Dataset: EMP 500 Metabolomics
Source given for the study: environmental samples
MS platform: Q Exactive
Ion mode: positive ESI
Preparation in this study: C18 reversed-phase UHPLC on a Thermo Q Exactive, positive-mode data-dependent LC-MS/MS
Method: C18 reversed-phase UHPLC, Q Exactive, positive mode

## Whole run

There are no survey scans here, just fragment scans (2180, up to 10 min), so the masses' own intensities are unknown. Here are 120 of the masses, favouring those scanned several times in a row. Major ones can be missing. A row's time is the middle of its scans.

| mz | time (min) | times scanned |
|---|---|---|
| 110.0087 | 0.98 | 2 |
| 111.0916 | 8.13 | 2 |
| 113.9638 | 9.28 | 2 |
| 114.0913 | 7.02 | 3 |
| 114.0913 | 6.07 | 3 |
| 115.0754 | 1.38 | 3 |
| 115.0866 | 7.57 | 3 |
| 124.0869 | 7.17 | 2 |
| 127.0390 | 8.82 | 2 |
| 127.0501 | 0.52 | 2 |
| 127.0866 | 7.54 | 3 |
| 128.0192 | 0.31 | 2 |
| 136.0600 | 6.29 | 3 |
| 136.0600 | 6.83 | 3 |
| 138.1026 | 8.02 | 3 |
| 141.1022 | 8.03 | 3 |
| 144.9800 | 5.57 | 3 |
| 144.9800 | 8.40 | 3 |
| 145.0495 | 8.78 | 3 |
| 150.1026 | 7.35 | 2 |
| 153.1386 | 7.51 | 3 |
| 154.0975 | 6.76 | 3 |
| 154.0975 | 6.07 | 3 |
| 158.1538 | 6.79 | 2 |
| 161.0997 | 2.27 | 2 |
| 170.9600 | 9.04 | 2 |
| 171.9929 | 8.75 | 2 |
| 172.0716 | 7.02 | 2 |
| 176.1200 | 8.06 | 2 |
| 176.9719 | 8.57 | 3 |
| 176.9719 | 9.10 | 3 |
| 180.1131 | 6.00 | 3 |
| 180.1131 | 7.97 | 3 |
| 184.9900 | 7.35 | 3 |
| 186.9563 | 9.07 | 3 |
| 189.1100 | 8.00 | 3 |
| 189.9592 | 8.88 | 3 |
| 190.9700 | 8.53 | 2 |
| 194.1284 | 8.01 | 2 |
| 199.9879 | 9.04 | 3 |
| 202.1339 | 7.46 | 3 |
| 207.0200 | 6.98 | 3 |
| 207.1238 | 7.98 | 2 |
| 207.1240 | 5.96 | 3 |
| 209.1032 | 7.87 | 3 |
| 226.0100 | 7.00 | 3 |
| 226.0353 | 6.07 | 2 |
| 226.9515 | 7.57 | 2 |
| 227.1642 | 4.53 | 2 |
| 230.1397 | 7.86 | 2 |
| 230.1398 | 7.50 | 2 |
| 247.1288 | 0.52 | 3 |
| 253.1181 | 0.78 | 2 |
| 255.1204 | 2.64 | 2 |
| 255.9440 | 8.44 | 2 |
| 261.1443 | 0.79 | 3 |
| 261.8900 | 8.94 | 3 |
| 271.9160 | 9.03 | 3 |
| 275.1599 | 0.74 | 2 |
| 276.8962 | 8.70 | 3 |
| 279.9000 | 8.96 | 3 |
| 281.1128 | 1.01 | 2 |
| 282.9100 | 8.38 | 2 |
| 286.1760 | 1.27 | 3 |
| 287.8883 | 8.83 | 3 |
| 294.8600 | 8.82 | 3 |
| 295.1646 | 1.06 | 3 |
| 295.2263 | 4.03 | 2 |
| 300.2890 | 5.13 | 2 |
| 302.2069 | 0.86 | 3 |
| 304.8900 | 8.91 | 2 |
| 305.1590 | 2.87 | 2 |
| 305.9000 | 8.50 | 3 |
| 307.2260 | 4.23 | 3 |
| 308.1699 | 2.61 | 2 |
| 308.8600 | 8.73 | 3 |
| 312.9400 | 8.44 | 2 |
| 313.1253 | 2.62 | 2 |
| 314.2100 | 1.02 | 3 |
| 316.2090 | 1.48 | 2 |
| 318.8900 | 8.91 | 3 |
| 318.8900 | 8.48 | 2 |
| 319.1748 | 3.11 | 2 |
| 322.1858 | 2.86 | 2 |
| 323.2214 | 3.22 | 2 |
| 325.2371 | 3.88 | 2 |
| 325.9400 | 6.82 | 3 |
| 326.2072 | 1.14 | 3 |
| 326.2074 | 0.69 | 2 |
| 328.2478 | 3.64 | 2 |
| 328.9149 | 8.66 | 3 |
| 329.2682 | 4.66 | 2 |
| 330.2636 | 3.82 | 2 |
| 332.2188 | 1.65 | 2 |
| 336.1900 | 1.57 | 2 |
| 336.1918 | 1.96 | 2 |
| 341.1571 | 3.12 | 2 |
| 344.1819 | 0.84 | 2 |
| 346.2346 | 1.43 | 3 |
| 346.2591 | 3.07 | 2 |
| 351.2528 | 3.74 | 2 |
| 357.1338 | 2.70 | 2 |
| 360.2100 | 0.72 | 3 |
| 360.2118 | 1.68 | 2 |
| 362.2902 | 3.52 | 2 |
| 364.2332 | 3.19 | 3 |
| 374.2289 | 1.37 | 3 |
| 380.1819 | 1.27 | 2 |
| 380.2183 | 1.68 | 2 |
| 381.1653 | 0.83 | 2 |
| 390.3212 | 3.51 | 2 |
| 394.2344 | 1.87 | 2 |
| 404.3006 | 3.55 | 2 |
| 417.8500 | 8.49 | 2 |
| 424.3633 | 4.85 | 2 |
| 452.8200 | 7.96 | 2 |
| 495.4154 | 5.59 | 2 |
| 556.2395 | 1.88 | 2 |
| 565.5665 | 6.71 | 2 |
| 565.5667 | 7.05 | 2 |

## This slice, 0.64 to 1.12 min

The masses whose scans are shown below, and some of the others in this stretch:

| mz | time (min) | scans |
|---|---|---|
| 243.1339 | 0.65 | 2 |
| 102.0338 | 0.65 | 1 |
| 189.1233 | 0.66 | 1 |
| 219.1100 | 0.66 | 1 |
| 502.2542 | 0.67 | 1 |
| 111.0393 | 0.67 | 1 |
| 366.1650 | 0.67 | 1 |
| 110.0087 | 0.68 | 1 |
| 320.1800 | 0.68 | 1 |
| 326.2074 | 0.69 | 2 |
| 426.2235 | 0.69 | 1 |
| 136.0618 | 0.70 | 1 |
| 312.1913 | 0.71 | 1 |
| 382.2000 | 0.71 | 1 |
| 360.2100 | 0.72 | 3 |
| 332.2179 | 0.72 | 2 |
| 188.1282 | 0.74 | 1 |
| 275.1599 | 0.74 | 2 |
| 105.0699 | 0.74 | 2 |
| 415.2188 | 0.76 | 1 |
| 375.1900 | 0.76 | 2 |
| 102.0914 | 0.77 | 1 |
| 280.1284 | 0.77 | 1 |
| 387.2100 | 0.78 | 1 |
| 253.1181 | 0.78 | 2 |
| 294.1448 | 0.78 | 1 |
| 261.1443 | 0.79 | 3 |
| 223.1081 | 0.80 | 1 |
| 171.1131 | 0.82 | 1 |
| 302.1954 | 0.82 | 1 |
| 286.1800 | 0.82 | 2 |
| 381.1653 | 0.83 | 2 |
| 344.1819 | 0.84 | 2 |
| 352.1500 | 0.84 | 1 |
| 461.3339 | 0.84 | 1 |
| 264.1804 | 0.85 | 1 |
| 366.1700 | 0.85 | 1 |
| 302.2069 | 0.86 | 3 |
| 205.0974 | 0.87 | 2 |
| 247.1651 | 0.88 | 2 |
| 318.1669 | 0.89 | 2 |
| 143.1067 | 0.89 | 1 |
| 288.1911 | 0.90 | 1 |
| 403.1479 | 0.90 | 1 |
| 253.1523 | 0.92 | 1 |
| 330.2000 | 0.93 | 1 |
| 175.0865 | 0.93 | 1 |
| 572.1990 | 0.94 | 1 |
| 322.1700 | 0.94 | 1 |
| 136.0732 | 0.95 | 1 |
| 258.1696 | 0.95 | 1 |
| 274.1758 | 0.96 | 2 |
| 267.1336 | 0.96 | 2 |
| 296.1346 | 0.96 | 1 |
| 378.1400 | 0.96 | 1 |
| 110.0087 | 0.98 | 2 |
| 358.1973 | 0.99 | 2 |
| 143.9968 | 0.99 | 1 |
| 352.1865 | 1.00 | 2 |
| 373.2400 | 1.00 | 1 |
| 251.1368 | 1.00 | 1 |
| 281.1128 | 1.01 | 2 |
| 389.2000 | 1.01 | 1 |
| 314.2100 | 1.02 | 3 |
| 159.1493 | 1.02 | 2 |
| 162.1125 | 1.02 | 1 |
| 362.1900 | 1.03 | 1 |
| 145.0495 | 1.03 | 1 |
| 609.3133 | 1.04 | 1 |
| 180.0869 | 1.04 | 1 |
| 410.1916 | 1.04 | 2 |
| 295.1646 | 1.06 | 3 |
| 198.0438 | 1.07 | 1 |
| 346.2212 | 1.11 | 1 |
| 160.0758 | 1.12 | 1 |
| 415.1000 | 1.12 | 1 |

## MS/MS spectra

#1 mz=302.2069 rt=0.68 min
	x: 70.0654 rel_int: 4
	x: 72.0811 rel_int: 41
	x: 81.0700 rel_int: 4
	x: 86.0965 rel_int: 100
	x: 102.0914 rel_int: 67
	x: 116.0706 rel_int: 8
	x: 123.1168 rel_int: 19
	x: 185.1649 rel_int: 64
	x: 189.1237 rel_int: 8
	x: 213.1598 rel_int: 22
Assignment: Ion C14H28N3O4+, likely [M+H]+ of C14H27N3O4; structure open. Confidence 0.99.
Fragment ions:
- 213.1598: C11H21N2O2+ (C3H7NO2 lost)
- 189.1237: C8H17N2O3+
- 185.1649: C10H21N2O+
- 123.1168: C9H15+
- 116.0706: C5H10NO2+
- 102.0914: C5H12NO+
- 86.0965: C5H12N+
- 81.0700: C6H9+
- 72.0811: C4H10N+
- 70.0654: C4H8N+

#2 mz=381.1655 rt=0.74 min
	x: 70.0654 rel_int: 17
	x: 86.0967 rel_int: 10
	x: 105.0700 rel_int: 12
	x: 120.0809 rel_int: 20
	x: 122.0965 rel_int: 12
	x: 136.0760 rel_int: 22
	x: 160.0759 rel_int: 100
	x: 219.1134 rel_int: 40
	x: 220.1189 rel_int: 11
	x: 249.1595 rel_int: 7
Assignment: Ion C18H25N2O7+, likely [M+H]+ of C18H24N2O7; structure open. Confidence 0.97.
Possible structures for C18H24N2O7 [M+H]+ (probability):
- CC(=O)NCCc1c[nH]c2ccc(OC3OC(CO)C(O)C(O)C3O)cc12 (in silico): 0.15
- CC(=O)NCCc1c[nH]c2cc(OC3OC(CO)C(O)C(O)C3O)ccc12: 0.05
- something else: 0.80
Fragment ions:
- 249.1595: C14H21N2O2+
- 219.1134: C12H15N2O2+
- 160.0759: C10H10NO+
- 136.0760: C8H10NO+
- 122.0965: C8H12N+
- 120.0809: C8H10N+
- 105.0700: C8H9+
- 86.0967: C5H12N+
- 70.0654: C4H8N+

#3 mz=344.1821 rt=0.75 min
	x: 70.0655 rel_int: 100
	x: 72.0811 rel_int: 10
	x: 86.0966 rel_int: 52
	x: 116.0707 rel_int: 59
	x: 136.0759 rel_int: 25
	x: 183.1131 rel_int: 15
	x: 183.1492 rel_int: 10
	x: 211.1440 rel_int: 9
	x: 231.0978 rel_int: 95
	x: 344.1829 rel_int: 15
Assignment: Ion C15H26N3O6+, likely [M+H]+ of C15H25N3O6; structure open. Confidence 0.96.
Possible structures for C15H25N3O6 [M+H]+ (probability):
- Ile-Asp-Pro, CCC(C)C(N)C(=O)NC(CC(=O)O)C(=O)N1CCCC1C(=O)O: 0.49
- Leu-Asp-Pro, CC(C)CC(N)C(=O)NC(CC(=O)O)C(=O)N1CCCC1C(=O)O: 0.11
- something else: 0.40
Fragment ions:
- 344.1829: C15H26N3O6+ precursor
- 231.0978: C9H15N2O5+
- 211.1440: C11H19N2O2+
- 183.1492: C10H19N2O+
- 183.1131: C9H15N2O2+
- 136.0759: C8H10NO+
- 116.0707: C5H10NO2+
- 86.0966: C5H12N+
- 72.0811: C4H10N+
- 70.0655: C4H8N+

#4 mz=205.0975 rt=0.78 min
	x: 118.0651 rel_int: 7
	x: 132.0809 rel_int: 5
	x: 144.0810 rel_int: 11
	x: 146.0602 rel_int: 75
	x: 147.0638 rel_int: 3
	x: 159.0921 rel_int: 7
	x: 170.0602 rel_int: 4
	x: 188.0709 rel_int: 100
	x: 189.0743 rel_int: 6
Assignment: [M+H]+, C11H12N2O2, O=C(O)C(N)Cc1c[nH]c2ccccc12, Tryptophan [level 2] The spectrum does not separate it from O=C(O)CNCc1c[nH]c2ccccc12.
Fragment ions:
- 188.0709: C11H10NO2+ (NH3 lost)
- 170.0602: C11H8NO+ (H2O + NH3 lost)
- 159.0921: C10H11N2+ (CH2O2 lost)
- 146.0602: C9H8NO+ (C2H5NO lost)
- 144.0810: C10H10N+ (CH3NO2 lost)
- 132.0809: C9H10N+ (C2H3NO2 lost)
- 118.0651: C8H8N+ (C3H5NO2 lost)

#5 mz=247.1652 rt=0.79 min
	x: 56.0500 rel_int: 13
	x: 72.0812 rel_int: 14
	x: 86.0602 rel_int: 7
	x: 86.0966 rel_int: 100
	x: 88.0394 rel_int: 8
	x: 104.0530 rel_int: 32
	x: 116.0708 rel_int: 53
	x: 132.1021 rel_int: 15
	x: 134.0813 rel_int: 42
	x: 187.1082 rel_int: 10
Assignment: Composition C11H23N2O4+; not identified further. Confidence 1.00.
Fragment ions:
- 187.1082: C8H15N2O3+ (C3H8O lost)
- 134.0813: C5H12NO3+
- 132.1021: C6H14NO2+
- 116.0708: C5H10NO2+
- 88.0394: C3H6NO2+
- 86.0966: C5H12N+
- 86.0602: C4H8NO+
- 72.0812: C4H10N+
- 56.0500: C3H6N+

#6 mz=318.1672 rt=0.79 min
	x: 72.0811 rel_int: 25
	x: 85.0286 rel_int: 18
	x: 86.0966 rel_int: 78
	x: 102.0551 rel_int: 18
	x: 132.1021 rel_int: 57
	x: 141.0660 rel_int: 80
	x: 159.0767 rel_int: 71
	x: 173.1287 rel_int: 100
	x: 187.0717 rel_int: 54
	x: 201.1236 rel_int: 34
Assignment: Ion C13H24N3O6+, likely [M+H]+ of C13H23N3O6; structure open. This scan alone may not settle the call. Confidence 0.86.
Fragment ions:
- 201.1236: C9H17N2O3+
- 187.0717: C7H11N2O4+
- 173.1287: C8H17N2O2+
- 159.0767: C6H11N2O3+
- 141.0660: C6H9N2O2+
- 132.1021: C6H14NO2+
- 102.0551: C4H8NO2+
- 86.0966: C5H12N+
- 85.0286: C4H5O2+
- 72.0811: C4H10N+

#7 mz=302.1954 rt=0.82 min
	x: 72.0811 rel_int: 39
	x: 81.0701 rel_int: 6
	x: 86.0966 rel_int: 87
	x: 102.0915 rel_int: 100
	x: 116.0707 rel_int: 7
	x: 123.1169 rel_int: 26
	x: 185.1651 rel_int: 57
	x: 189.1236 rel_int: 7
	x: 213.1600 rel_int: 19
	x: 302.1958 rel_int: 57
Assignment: Tentative composition C15H28NO5+. Confidence 0.74.
Possible structures for C15H27NO5 [M+H]+ (probability):
- CC1(C)CC(OC(=O)CCC(=O)O)CC(C)(C)N1CCO: 0.18
- CCON1C(C)(C)CC(OC(=O)CCC(=O)O)CC1(C)C: 0.05
- something else: 0.77
Fragment ions:
- 302.1958: C15H28NO5+ precursor
- 123.1169: C9H15+
- 116.0707: C5H10NO2+
- 102.0915: C5H12NO+
- 86.0966: C5H12N+
- 81.0701: C6H9+
- 72.0811: C4H10N+

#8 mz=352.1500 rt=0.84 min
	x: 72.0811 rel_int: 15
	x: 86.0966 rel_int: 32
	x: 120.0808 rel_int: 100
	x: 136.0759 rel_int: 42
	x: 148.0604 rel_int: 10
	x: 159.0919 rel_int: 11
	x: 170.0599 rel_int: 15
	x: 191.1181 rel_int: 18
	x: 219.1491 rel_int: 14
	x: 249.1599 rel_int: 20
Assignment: Ion C16H22N3O6+, likely [M+H]+ of C16H21N3O6; structure open. Confidence 0.95.
Possible structures for C16H21N3O6 [M+H]+ (probability):
- Gly-Phe-Glu, NCC(=O)NC(Cc1ccccc1)C(=O)NC(CCC(=O)O)C(=O)O: 0.05
- Phe-Gly-Glu, NC(Cc1ccccc1)C(=O)NCC(=O)NC(CCC(=O)O)C(=O)O: 0.05
- something else: 0.90
Fragment ions:
- 249.1599: C14H21N2O2+
- 219.1491: C13H19N2O+
- 191.1181: C11H15N2O+
- 170.0599: C11H8NO+
- 159.0919: C10H11N2+
- 148.0604: C5H10NO4+
- 136.0759: C8H10NO+
- 120.0808: C8H10N+
- 86.0966: C5H12N+
- 72.0811: C4H10N+

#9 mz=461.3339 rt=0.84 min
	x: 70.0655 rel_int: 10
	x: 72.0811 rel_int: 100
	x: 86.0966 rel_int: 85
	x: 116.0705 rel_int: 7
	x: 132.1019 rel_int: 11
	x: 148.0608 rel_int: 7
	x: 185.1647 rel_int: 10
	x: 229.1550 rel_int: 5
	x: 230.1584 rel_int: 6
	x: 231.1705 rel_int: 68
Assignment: Composition C22H45N4O6+; not identified further. Confidence 0.98.
Fragment ions:
- 231.1705: C11H23N2O3+
- 229.1550: C11H21N2O3+
- 185.1647: C10H21N2O+
- 148.0608: C5H10NO4+
- 132.1019: C6H14NO2+
- 116.0705: C5H10NO2+
- 86.0966: C5H12N+
- 72.0811: C4H10N+
- 70.0655: C4H8N+

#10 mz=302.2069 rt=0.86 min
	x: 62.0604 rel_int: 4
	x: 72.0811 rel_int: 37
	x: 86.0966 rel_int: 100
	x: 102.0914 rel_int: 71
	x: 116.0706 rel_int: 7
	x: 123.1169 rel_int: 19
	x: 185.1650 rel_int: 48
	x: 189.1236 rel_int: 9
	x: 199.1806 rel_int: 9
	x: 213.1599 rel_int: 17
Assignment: Ion C14H28N3O4+, likely [M+H]+ of C14H27N3O4; structure open. Confidence 0.99.
Fragment ions:
- 213.1599: C11H21N2O2+ (C3H7NO2 lost)
- 199.1806: C11H23N2O+
- 189.1236: C8H17N2O3+
- 185.1650: C10H21N2O+
- 123.1169: C9H15+
- 116.0706: C5H10NO2+
- 102.0914: C5H12NO+
- 86.0966: C5H12N+
- 72.0811: C4H10N+
- 62.0604: C2H8NO+

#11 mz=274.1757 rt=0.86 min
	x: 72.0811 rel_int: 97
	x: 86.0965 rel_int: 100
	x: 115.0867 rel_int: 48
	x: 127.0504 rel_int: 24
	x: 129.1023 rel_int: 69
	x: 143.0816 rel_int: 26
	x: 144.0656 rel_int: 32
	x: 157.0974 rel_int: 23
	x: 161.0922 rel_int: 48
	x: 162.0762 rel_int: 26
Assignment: Ion C12H24N3O4+, likely [M+H]+ of C12H23N3O4; structure open. Confidence 0.97.
Possible structures for C12H23N3O4 [M+H]+ (probability):
- Gly-Val-Val, CC(C)C(NC(=O)C(NC(=O)CN)C(C)C)C(=O)O: 0.06
- Ala-Ala-Ile, CCC(C)C(NC(=O)C(C)NC(=O)C(C)N)C(=O)O: 0.04
- something else: 0.90
Fragment ions:
- 162.0762: C6H12NO4+
- 161.0922: C6H13N2O3+
- 157.0974: C7H13N2O2+
- 144.0656: C6H10NO3+
- 143.0816: C6H11N2O2+
- 129.1023: C6H13N2O+
- 127.0504: C5H7N2O2+
- 115.0867: C5H11N2O+
- 86.0965: C5H12N+
- 72.0811: C4H10N+

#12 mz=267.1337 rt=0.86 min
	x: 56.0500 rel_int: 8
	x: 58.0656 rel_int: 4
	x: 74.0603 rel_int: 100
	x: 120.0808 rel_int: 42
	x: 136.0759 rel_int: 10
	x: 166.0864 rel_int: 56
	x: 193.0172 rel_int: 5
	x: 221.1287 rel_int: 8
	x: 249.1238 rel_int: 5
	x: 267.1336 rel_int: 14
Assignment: Level 2: H-Thr-Phe-OH | C13H18N2O4 | [M+H]+ | CC(O)C(N)C(=O)NC(Cc1ccccc1)C(=O)O.
Fragment ions:
- 267.1336: C13H19N2O4+ precursor
- 249.1238: C13H17N2O3+ (H2O lost)
- 221.1287: C12H17N2O2+ (CH2O2 lost)
- 166.0864: C9H12NO2+
- 136.0759: C8H10NO+
- 120.0808: C8H10N+ phenylalanine immonium
- 74.0603: C3H8NO+
- 58.0656: C3H8N+
- 56.0500: C3H6N+

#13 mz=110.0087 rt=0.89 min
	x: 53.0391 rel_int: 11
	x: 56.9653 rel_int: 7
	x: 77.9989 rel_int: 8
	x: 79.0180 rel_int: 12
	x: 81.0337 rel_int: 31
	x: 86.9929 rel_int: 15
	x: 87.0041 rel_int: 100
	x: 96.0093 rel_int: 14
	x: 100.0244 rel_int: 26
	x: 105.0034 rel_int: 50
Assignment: Likely magnesium adduct ion: MgC3H4NO2+. Confidence 0.94.

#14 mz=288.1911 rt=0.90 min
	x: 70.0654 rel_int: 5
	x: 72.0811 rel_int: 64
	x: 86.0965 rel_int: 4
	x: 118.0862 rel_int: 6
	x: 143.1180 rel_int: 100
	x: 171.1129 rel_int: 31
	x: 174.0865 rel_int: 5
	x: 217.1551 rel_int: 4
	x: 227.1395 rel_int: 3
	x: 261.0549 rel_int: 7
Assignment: Tentatively Ala-Val-Val, CC(N)C(=O)NC(C(=O)NC(C(=O)O)C(C)C)C(C)C or a related isomer (C13H25N3O4, [M+H]+). Confidence 0.70.
Fragment ions:
- 174.0865: C6H12N3O3+
- 171.1129: C8H15N2O2+
- 143.1180: C7H15N2O+
- 118.0862: C5H12NO2+
- 86.0965: C5H12N+
- 72.0811: C4H10N+
- 70.0654: C4H8N+

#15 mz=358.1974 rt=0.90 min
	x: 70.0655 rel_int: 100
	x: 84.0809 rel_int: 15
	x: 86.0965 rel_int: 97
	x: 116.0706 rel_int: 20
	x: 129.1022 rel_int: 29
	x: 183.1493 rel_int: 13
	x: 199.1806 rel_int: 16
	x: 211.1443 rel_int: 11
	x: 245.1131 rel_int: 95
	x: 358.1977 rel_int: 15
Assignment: Ion C16H28N3O6+, likely [M+H]+ of C16H27N3O6; structure open. Confidence 0.93. Class: Carboxylic acids and derivatives.
Possible structures for C16H27N3O6 [M+H]+ (probability):
- Pro-Glu-Ile, CCC(C)C(NC(=O)C(CCC(=O)O)NC(=O)C1CCCN1)C(=O)O: 0.12
- Glu-Ile-Pro, CCC(C)C(NC(=O)C(N)CCC(=O)O)C(=O)N1CCCC1C(=O)O: 0.03
- something else: 0.85
Fragment ions:
- 358.1977: C16H28N3O6+ precursor
- 245.1131: C10H17N2O5+
- 211.1443: C11H19N2O2+
- 199.1806: C11H23N2O+
- 183.1493: C10H19N2O+
- 129.1022: C6H13N2O+
- 116.0706: C5H10NO2+
- 86.0965: C5H12N+
- 84.0809: C5H10N+
- 70.0655: C4H8N+

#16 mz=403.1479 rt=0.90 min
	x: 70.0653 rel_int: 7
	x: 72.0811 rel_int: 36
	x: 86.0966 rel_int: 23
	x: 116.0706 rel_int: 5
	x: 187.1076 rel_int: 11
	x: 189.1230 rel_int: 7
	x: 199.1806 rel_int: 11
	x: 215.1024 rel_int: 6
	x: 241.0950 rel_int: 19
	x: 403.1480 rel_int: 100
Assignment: Comes out with scan 2, and the two masses fit one molecule, C18H24N2O7, as [M+H]+ there and [M+Na]+ here. Without that clue: Tentative composition C20H23N2O7+. This scan alone may not settle the call. Confidence 0.67.
Fragment ions:
- 403.1480: C20H23N2O7+ precursor
- 241.0950: C11H15NO5+•
- 215.1024: C9H15N2O4+
- 189.1230: C8H17N2O3+
- 187.1076: C8H15N2O3+
- 116.0706: C5H10NO2+
- 86.0966: C5H12N+
- 72.0811: C4H10N+
- 70.0653: C4H8N+

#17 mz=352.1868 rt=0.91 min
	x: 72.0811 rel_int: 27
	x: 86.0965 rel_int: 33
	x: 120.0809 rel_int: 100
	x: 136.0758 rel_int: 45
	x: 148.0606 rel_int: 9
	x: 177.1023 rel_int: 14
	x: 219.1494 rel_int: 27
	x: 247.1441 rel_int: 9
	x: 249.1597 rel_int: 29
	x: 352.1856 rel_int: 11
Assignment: Tentatively Phe-Val-Ser, CC(C)C(NC(=O)C(N)Cc1ccccc1)C(=O)NC(CO)C(=O)O or a related isomer (C17H25N3O5, [M+H]+). Confidence 0.52.
Possible structures for C17H25N3O5 [M+H]+ (probability):
- Phe-Val-Ser, CC(C)C(NC(=O)C(N)Cc1ccccc1)C(=O)NC(CO)C(=O)O: 0.34
- Phe-Ser-Val, CC(C)C(NC(=O)C(CO)NC(=O)C(N)Cc1ccccc1)C(=O)O: 0.06
- something else: 0.60
Fragment ions:
- 352.1856: C17H26N3O5+ precursor
- 249.1597: C14H21N2O2+
- 247.1441: C14H19N2O2+
- 219.1494: C13H19N2O+
- 177.1023: C10H13N2O+
- 148.0606: C5H10NO4+
- 136.0758: C8H10NO+
- 120.0809: C8H10N+
- 86.0965: C5H12N+
- 72.0811: C4H10N+

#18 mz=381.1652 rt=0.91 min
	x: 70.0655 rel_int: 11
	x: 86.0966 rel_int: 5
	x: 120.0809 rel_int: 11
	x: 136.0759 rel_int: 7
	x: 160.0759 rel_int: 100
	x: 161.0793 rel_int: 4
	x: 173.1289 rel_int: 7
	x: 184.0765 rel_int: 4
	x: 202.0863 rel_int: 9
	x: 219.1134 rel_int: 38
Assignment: Ion C18H25N2O7+, likely [M+H]+ of C18H24N2O7; structure open. Confidence 0.97.
Possible structures for C18H24N2O7 [M+H]+ (probability):
- CC(=O)NCCc1c[nH]c2ccc(OC3OC(CO)C(O)C(O)C3O)cc12 (in silico): 0.15
- CC(=O)NCCc1c[nH]c2cc(OC3OC(CO)C(O)C(O)C3O)ccc12: 0.05
- something else: 0.80
Fragment ions:
- 219.1134: C12H15N2O2+
- 202.0863: C12H12NO2+
- 184.0765: C12H10NO+
- 173.1289: C8H17N2O2+
- 160.0759: C10H10NO+
- 136.0759: C8H10NO+
- 120.0809: C8H10N+
- 86.0966: C5H12N+
- 70.0655: C4H8N+

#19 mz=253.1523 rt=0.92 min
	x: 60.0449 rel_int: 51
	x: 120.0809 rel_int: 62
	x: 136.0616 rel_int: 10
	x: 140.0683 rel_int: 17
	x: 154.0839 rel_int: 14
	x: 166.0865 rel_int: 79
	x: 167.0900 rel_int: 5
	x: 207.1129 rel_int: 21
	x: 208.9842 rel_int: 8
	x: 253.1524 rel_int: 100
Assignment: Ion C11H22N2NaO3+, likely [M+Na]+ of C11H22N2O3; structure open. Confidence 0.80.
Fragment ions:
- 253.1524: C11H22N2NaO3+ precursor
- 166.0865: C9H12NO2+
- 154.0839: C6H13NNaO2+ (C5H9NO lost)
- 140.0683: C5H11NNaO2+
- 120.0809: C8H10N+
- 60.0449: C2H6NO+

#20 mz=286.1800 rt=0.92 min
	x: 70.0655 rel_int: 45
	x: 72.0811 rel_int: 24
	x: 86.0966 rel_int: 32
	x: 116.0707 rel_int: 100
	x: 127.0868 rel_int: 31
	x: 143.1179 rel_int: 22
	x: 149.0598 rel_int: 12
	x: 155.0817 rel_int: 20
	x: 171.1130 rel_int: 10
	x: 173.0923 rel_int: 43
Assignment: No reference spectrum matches. No formula scored well. Fragments with one fitting formula: 116.0707 C5H10NO2+, 86.0966 C5H12N+, 72.0811 C4H10N+, 70.0655 C4H8N+. Often a marker: 86.0966 (leucine or isoleucine immonium), 70.0655 (proline immonium); isomers are possible.

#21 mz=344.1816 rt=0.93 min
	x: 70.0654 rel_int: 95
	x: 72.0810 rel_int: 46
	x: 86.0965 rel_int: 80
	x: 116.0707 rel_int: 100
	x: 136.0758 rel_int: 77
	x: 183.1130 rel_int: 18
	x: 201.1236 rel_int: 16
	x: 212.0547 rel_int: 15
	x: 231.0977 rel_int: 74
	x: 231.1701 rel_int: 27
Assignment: Ion C15H26N3O6+, likely [M+H]+ of C15H25N3O6; structure open. Confidence 0.94.
Possible structures for C15H25N3O6 [M+H]+ (probability):
- Ile-Asp-Pro, CCC(C)C(N)C(=O)NC(CC(=O)O)C(=O)N1CCCC1C(=O)O: 0.49
- Leu-Asp-Pro, CC(C)CC(N)C(=O)NC(CC(=O)O)C(=O)N1CCCC1C(=O)O: 0.11
- something else: 0.40
Fragment ions:
- 231.1701: C11H23N2O3+
- 231.0977: C9H15N2O5+
- 212.0547: C9H10NO5+
- 201.1236: C9H17N2O3+
- 183.1130: C9H15N2O2+
- 136.0758: C8H10NO+
- 116.0707: C5H10NO2+
- 86.0965: C5H12N+
- 72.0810: C4H10N+
- 70.0654: C4H8N+

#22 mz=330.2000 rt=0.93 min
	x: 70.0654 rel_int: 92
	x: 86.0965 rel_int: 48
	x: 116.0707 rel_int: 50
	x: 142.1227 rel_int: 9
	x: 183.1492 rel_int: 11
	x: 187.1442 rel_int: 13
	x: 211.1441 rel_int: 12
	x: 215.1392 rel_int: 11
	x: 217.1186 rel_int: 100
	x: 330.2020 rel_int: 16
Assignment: Ion C15H28N3O5+, likely [M+H]+ of C15H27N3O5; structure open. Confidence 0.72.
Possible structures for C15H27N3O5 [M+H]+ (probability):
- Ile-Pro-Thr, CCC(C)C(N)C(=O)N1CCCC1C(=O)NC(C(=O)O)C(C)O: 0.07
- Leu-Pro-Thr, CC(C)CC(N)C(=O)N1CCCC1C(=O)NC(C(=O)O)C(C)O: 0.03
- something else: 0.90
Fragment ions:
- 330.2020: C15H28N3O5+ precursor
- 217.1186: C9H17N2O4+
- 215.1392: C10H19N2O3+
- 211.1441: C11H19N2O2+
- 187.1442: C9H19N2O2+
- 183.1492: C10H19N2O+
- 142.1227: C8H16NO+
- 116.0707: C5H10NO2+
- 86.0965: C5H12N+
- 70.0654: C4H8N+

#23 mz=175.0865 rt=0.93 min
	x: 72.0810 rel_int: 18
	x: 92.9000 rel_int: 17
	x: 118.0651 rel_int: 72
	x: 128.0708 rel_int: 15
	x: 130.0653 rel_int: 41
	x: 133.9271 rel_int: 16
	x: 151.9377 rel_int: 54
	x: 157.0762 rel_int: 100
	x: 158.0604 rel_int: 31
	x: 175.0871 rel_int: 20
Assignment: Ion C10H11N2O+, likely [M+H]+ of C10H10N2O; structure open. This scan alone may not settle the call. Confidence 0.75.
Fragment ions:
- 175.0871: C10H11N2O+ precursor
- 158.0604: C10H8NO+ (NH3 lost)
- 157.0762: C10H9N2+ (H2O lost)
- 130.0653: C9H8N+ (CH3NO lost)
- 118.0651: C8H8N+ (C2H3NO lost)

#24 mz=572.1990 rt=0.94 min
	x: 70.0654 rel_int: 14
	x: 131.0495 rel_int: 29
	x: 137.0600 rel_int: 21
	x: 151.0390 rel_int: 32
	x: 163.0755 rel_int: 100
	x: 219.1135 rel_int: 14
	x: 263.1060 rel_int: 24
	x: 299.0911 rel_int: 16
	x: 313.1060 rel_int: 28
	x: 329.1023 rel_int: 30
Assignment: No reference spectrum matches. No formula scored well. Fragments with one fitting formula: 70.0654 C4H8N+.

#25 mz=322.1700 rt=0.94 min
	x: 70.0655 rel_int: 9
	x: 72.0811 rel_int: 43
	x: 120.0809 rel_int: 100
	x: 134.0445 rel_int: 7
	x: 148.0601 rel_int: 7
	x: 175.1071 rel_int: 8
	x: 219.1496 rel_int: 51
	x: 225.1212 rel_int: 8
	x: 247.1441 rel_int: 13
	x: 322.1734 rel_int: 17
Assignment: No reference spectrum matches. No formula scored well. Fragments with one fitting formula: 120.0809 C8H10N+, 72.0811 C4H10N+, 70.0655 C4H8N+. Often a marker: 120.0809 (phenylalanine immonium); isomers are possible.

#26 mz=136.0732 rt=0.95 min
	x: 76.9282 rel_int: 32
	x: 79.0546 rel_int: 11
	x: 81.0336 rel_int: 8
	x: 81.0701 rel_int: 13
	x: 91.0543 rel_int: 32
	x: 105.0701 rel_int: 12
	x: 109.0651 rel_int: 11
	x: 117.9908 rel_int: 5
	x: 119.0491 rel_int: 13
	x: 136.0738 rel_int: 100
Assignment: Composition C6H11NNaO+; not identified further. This ion alone may not settle the call.

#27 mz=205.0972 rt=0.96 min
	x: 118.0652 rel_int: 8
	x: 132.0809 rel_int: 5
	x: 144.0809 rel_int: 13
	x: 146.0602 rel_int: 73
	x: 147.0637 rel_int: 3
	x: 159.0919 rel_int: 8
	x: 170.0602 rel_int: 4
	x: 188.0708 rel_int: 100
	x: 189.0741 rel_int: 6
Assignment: Level 2: Tryptophan | C11H12N2O2 | [M+H]+ | NC(Cc1c[nH]c2ccccc12)C(=O)O Could also be O=C(O)CNCc1c[nH]c2ccccc12.
Fragment ions:
- 188.0708: C11H10NO2+ (NH3 lost)
- 170.0602: C11H8NO+ (H2O + NH3 lost)
- 159.0919: C10H11N2+ (CH2O2 lost)
- 146.0602: C9H8NO+ (C2H5NO lost)
- 144.0809: C10H10N+ (CH3NO2 lost)
- 132.0809: C9H10N+ (C2H3NO2 lost)
- 118.0652: C8H8N+ (C3H5NO2 lost)

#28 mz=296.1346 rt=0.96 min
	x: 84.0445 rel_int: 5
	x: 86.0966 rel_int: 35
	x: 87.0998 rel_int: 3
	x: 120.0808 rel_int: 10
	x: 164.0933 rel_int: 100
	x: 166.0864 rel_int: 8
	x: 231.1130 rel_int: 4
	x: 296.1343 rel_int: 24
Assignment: Ion C12H18N5O4+, likely [M+H]+ of C12H17N5O4; structure open. Confidence 0.96.
Possible structures for C12H17N5O4 [M+H]+ (probability):
- N6,N6-Dimethyladenosine, CN(C)c1ncnc2c1ncn2C1OC(CO)C(O)C1O: 0.21
- n6-ethyladenosine, CCNc1ncnc2c1ncn2C1OC(CO)C(O)C1O: 0.04
- something else: 0.75
Fragment ions:
- 296.1343: C12H18N5O4+ precursor
- 166.0864: C9H12NO2+
- 164.0933: C7H10N5+
- 120.0808: C8H10N+
- 86.0966: C5H12N+
- 84.0445: C4H6NO+

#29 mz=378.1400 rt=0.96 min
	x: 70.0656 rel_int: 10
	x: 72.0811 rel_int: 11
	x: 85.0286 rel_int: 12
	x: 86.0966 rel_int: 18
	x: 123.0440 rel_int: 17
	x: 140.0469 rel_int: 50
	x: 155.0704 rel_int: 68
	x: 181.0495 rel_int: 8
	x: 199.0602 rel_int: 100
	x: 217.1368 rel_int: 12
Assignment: Ion C15H24NO10+, likely [M+NH4]+ of C15H20O10; structure open. Confidence 0.99. Class: Tannins.
Possible structures for C15H20O10 [M+NH4]+ (probability):
- Benzoic acid + 1O, 2MeO, O-Hex, COc1cc(C(=O)OC2OC(CO)C(O)C(O)C2O)cc(OC)c1O: 0.16
- Glucosyringic acid, COc1cc(C(=O)O)cc(OC)c1OC1OC(CO)C(O)C(O)C1O: 0.09
- something else: 0.75
Fragment ions:
- 199.0602: C9H11O5+
- 181.0495: C9H9O4+
- 155.0704: C8H11O3+
- 140.0469: C7H8O3+•
- 123.0440: C7H7O2+
- 85.0286: C4H5O2+

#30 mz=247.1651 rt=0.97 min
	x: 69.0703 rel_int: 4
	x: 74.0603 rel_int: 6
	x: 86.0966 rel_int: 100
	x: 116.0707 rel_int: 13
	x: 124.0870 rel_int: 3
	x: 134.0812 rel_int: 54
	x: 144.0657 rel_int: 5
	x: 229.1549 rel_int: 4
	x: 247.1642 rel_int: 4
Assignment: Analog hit: H-Ile-Pro-OH | CCC(C)C(N)C(=O)N1CCCC1C(=O)O | [M+H]+ | delta +18.0106 | +H2O. That gives C11H23N2O4+. Likely change: water added: a hydrated form, or a less dehydrated ion of the same compound. Treat the relationship as a lead only.
Fragment ions:
- 247.1642: C11H23N2O4+ precursor
- 229.1549: C11H21N2O3+ (H2O lost)
- 134.0812: C5H12NO3+
- 116.0707: C5H10NO2+
- 86.0966: C5H12N+
- 69.0703: C5H9+

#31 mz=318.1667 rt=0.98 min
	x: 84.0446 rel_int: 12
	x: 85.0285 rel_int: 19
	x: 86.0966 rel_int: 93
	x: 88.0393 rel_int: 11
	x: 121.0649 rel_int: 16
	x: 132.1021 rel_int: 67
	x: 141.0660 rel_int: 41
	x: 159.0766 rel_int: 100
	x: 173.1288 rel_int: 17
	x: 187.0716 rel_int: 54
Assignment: Ion C13H24N3O6+, likely [M+H]+ of C13H23N3O6; structure open. Confidence 0.71.
Fragment ions:
- 187.0716: C7H11N2O4+
- 173.1288: C8H17N2O2+
- 159.0766: C6H11N2O3+
- 141.0660: C6H9N2O2+
- 132.1021: C6H14NO2+
- 121.0649: C8H9O+
- 88.0393: C3H6NO2+
- 86.0966: C5H12N+
- 85.0285: C4H5O2+
- 84.0446: C4H6NO+

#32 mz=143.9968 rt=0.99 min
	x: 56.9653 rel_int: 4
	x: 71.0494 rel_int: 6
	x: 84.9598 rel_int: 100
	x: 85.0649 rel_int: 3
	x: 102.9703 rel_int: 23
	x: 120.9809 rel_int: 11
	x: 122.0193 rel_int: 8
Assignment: Reads as inorganic or metal-containing ion. Confidence 0.80.

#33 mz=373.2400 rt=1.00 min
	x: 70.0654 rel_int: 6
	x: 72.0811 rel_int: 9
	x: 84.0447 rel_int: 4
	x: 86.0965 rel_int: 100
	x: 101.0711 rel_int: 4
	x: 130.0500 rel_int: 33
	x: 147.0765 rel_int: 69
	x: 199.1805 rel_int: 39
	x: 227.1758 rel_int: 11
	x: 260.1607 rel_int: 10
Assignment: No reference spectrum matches. No formula scored well. Fragments with one fitting formula: 147.0765 C5H11N2O3+, 130.0500 C5H8NO3+, 86.0965 C5H12N+, 72.0811 C4H10N+, 70.0654 C4H8N+. Often a marker: 86.0965 (leucine or isoleucine immonium); isomers are possible.

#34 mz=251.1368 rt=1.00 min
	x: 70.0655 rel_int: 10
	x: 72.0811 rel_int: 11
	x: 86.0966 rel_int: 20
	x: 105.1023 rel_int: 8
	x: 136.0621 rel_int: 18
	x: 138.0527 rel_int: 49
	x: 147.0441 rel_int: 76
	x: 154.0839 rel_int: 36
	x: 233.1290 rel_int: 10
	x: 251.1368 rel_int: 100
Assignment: Ion C11H20N2NaO3+, likely [M+Na]+ of C11H20N2O3; structure open. This scan alone may not settle the call. Confidence 0.84.
Possible structures for C11H20N2O3 [M+Na]+ (probability):
- Leucylproline, CC(C)CC(N)C(=O)N1CCCC1C(=O)O: 0.12
- Pro-ile, CCC(C)C(NC(=O)C1CCCN1)C(=O)O: 0.04
- H-Ile-Pro-OH, CCC(C)C(N)C(=O)N1CCCC1C(=O)O: 0.04
- something else: 0.80
Fragment ions:
- 251.1368: C11H20N2NaO3+ precursor
- 154.0839: C6H13NNaO2+ (C5H7NO lost)
- 138.0527: C5H9NNaO2+
- 105.1023: C4H13N2O+
- 86.0966: C5H12N+
- 72.0811: C4H10N+
- 70.0655: C4H8N+

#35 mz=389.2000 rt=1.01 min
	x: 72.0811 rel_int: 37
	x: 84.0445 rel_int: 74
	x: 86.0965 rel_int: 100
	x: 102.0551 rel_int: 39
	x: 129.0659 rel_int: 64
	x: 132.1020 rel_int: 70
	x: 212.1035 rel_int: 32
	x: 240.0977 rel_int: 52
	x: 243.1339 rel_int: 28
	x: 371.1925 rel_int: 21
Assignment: Ion C16H29N4O7+, likely [M+H]+ of C16H28N4O7; structure open. Confidence 0.98.
Possible structures for C16H28N4O7 [M+H]+ (probability):
- Gln-Glu-Ile, CCC(C)C(NC(=O)C(CCC(=O)O)NC(=O)C(N)CCC(N)=O)C(=O)O: 0.06
- Glu-Gln-Ile, CCC(C)C(NC(=O)C(CCC(N)=O)NC(=O)C(N)CCC(=O)O)C(=O)O: 0.04
- something else: 0.90
Fragment ions:
- 371.1925: C16H27N4O6+ (H2O lost)
- 243.1339: C11H19N2O4+
- 240.0977: C10H14N3O4+
- 212.1035: C9H14N3O3+
- 132.1020: C6H14NO2+
- 129.0659: C5H9N2O2+
- 102.0551: C4H8NO2+
- 86.0965: C5H12N+
- 84.0445: C4H6NO+
- 72.0811: C4H10N+

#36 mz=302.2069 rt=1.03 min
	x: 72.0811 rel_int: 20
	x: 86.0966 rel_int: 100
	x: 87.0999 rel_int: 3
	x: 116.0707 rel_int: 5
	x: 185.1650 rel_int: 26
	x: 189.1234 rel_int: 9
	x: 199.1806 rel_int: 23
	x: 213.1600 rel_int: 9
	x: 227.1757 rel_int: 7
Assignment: Ion C14H28N3O4+, likely [M+H]+ of C14H27N3O4; structure open. Confidence 0.99.
Fragment ions:
- 227.1757: C12H23N2O2+ (C2H5NO2 lost)
- 213.1600: C11H21N2O2+ (C3H7NO2 lost)
- 199.1806: C11H23N2O+
- 189.1234: C8H17N2O3+
- 185.1650: C10H21N2O+
- 116.0707: C5H10NO2+
- 86.0966: C5H12N+
- 72.0811: C4H10N+

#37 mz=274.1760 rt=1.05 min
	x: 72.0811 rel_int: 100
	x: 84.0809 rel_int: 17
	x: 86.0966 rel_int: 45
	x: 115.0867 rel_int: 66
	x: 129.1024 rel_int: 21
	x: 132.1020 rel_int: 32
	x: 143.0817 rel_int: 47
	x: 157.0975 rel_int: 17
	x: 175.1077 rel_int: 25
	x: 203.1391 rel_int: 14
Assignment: Ion C12H24N3O4+, likely [M+H]+ of C12H23N3O4; structure open. Confidence 0.99.
Fragment ions:
- 203.1391: C9H19N2O3+ (C3H5NO lost)
- 175.1077: C7H15N2O3+ (C5H9NO lost)
- 157.0975: C7H13N2O2+
- 143.0817: C6H11N2O2+
- 132.1020: C6H14NO2+
- 129.1024: C6H13N2O+
- 115.0867: C5H11N2O+
- 86.0966: C5H12N+
- 84.0809: C5H10N+
- 72.0811: C4H10N+

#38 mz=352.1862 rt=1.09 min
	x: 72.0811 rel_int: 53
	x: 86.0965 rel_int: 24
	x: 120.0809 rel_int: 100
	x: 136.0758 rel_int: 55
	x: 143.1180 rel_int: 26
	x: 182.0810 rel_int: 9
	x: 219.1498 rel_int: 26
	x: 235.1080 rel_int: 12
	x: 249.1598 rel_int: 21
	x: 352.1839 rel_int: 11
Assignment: Ion C17H26N3O5+, likely [M+H]+ of C17H25N3O5; structure open. Confidence 0.98.
Possible structures for C17H25N3O5 [M+H]+ (probability):
- Val-Ala-Tyr, CC(NC(=O)C(N)C(C)C)C(=O)NC(Cc1ccc(O)cc1)C(=O)O: 0.16
- something else: 0.84
Fragment ions:
- 352.1839: C17H26N3O5+ precursor
- 249.1598: C14H21N2O2+
- 235.1080: C12H15N2O3+
- 219.1498: C13H19N2O+
- 182.0810: C9H12NO3+
- 143.1180: C7H15N2O+
- 136.0758: C8H10NO+
- 120.0809: C8H10N+
- 86.0965: C5H12N+
- 72.0811: C4H10N+

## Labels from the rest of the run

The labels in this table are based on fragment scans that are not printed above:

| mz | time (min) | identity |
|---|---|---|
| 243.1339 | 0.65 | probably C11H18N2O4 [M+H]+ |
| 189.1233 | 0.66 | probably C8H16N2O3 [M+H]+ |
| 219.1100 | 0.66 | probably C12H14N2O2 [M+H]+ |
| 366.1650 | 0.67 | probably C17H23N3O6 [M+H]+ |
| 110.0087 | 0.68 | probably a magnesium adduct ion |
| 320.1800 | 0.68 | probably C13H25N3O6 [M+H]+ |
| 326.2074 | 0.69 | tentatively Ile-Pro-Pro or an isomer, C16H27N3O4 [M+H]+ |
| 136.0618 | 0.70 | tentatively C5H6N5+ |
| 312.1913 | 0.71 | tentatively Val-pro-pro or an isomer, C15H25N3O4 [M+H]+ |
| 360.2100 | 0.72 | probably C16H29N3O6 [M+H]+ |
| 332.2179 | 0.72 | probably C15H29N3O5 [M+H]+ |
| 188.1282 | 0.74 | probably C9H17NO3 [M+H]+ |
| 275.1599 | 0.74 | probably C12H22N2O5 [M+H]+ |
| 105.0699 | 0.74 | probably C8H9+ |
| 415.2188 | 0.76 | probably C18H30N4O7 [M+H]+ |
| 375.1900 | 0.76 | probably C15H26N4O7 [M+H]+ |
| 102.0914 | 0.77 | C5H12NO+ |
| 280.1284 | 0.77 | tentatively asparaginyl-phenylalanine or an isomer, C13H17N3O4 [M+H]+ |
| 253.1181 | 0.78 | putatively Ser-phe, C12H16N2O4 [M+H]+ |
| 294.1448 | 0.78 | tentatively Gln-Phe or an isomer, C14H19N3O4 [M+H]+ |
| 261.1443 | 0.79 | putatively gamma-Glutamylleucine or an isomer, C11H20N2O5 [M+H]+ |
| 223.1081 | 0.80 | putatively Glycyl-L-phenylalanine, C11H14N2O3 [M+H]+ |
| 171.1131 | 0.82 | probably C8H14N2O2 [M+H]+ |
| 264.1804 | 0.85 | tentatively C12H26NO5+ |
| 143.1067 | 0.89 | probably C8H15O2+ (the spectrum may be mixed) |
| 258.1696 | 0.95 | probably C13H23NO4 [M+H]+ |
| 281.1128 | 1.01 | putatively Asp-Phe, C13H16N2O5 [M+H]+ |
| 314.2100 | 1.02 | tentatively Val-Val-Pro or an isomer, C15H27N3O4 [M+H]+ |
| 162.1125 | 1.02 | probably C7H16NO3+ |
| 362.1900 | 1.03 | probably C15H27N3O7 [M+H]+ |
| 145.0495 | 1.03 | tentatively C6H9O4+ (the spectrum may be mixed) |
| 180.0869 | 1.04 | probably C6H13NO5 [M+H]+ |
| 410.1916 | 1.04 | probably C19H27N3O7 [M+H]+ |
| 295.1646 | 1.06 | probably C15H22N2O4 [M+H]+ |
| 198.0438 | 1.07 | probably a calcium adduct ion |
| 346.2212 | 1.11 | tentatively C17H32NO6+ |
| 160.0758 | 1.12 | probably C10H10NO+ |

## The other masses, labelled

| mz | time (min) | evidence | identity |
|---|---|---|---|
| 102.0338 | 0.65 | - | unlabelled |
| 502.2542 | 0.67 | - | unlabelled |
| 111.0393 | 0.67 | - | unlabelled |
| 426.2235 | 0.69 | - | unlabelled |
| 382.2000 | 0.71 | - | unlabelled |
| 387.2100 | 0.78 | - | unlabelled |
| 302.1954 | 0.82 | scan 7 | tentatively C15H28NO5+ |
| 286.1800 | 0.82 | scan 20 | unlabelled |
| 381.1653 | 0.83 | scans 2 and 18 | probably C18H24N2O7 [M+H]+ |
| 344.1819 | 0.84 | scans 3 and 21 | probably C15H25N3O6 [M+H]+ |
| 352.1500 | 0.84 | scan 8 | probably C16H21N3O6 [M+H]+ |
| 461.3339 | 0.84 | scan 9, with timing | probably [2M+H]+ of the molecule that gives 253.1523 (C11H22N2O3) |
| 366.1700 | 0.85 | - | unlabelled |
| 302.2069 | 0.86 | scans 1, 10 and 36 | probably C14H27N3O4 [M+H]+ |
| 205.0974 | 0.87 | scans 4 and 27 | putatively Tryptophan or an isomer, C11H12N2O2 [M+H]+ |
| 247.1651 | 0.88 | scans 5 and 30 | C11H23N2O4+ |
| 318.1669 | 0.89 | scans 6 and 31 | probably C13H23N3O6 [M+H]+ |
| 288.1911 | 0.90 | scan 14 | tentatively Ala-Val-Val or an isomer, C13H25N3O4 [M+H]+ |
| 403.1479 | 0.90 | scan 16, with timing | tentatively C20H23N2O7+, though it may just be [M+Na]+ of the molecule that gives 381.1653 (C18H24N2O7) |
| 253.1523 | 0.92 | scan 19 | probably C11H22N2O3 [M+Na]+ |
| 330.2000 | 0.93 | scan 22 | probably C15H27N3O5 [M+H]+ |
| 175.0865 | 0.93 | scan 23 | probably C10H10N2O [M+H]+ |
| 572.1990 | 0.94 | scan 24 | unlabelled |
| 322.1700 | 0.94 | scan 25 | unlabelled |
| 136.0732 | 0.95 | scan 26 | probably C6H11NNaO+ |
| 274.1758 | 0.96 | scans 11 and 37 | probably C12H23N3O4 [M+H]+ |
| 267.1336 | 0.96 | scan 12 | putatively H-Thr-Phe-OH, C13H18N2O4 [M+H]+ |
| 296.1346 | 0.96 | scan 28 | probably C12H17N5O4 [M+H]+ |
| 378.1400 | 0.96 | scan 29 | probably C15H20O10 [M+NH4]+ |
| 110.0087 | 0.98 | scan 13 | probably a magnesium adduct ion |
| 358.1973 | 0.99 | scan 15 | probably C16H27N3O6 [M+H]+ |
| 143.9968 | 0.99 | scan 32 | probably an inorganic or metal-containing ion |
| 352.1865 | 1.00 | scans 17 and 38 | tentatively Phe-Val-Ser or an isomer, C17H25N3O5 [M+H]+ |
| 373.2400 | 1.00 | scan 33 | unlabelled |
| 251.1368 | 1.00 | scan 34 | probably C11H20N2O3 [M+Na]+ |
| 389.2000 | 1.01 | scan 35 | probably C16H28N4O7 [M+H]+ |
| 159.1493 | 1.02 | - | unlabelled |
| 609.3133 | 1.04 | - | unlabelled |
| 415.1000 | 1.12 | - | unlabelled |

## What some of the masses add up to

- At 0.92 min, 2 masses probably come from one molecule, C11H22N2O3: 253.1523 [M+Na]+ and 461.3339 [2M+H]+.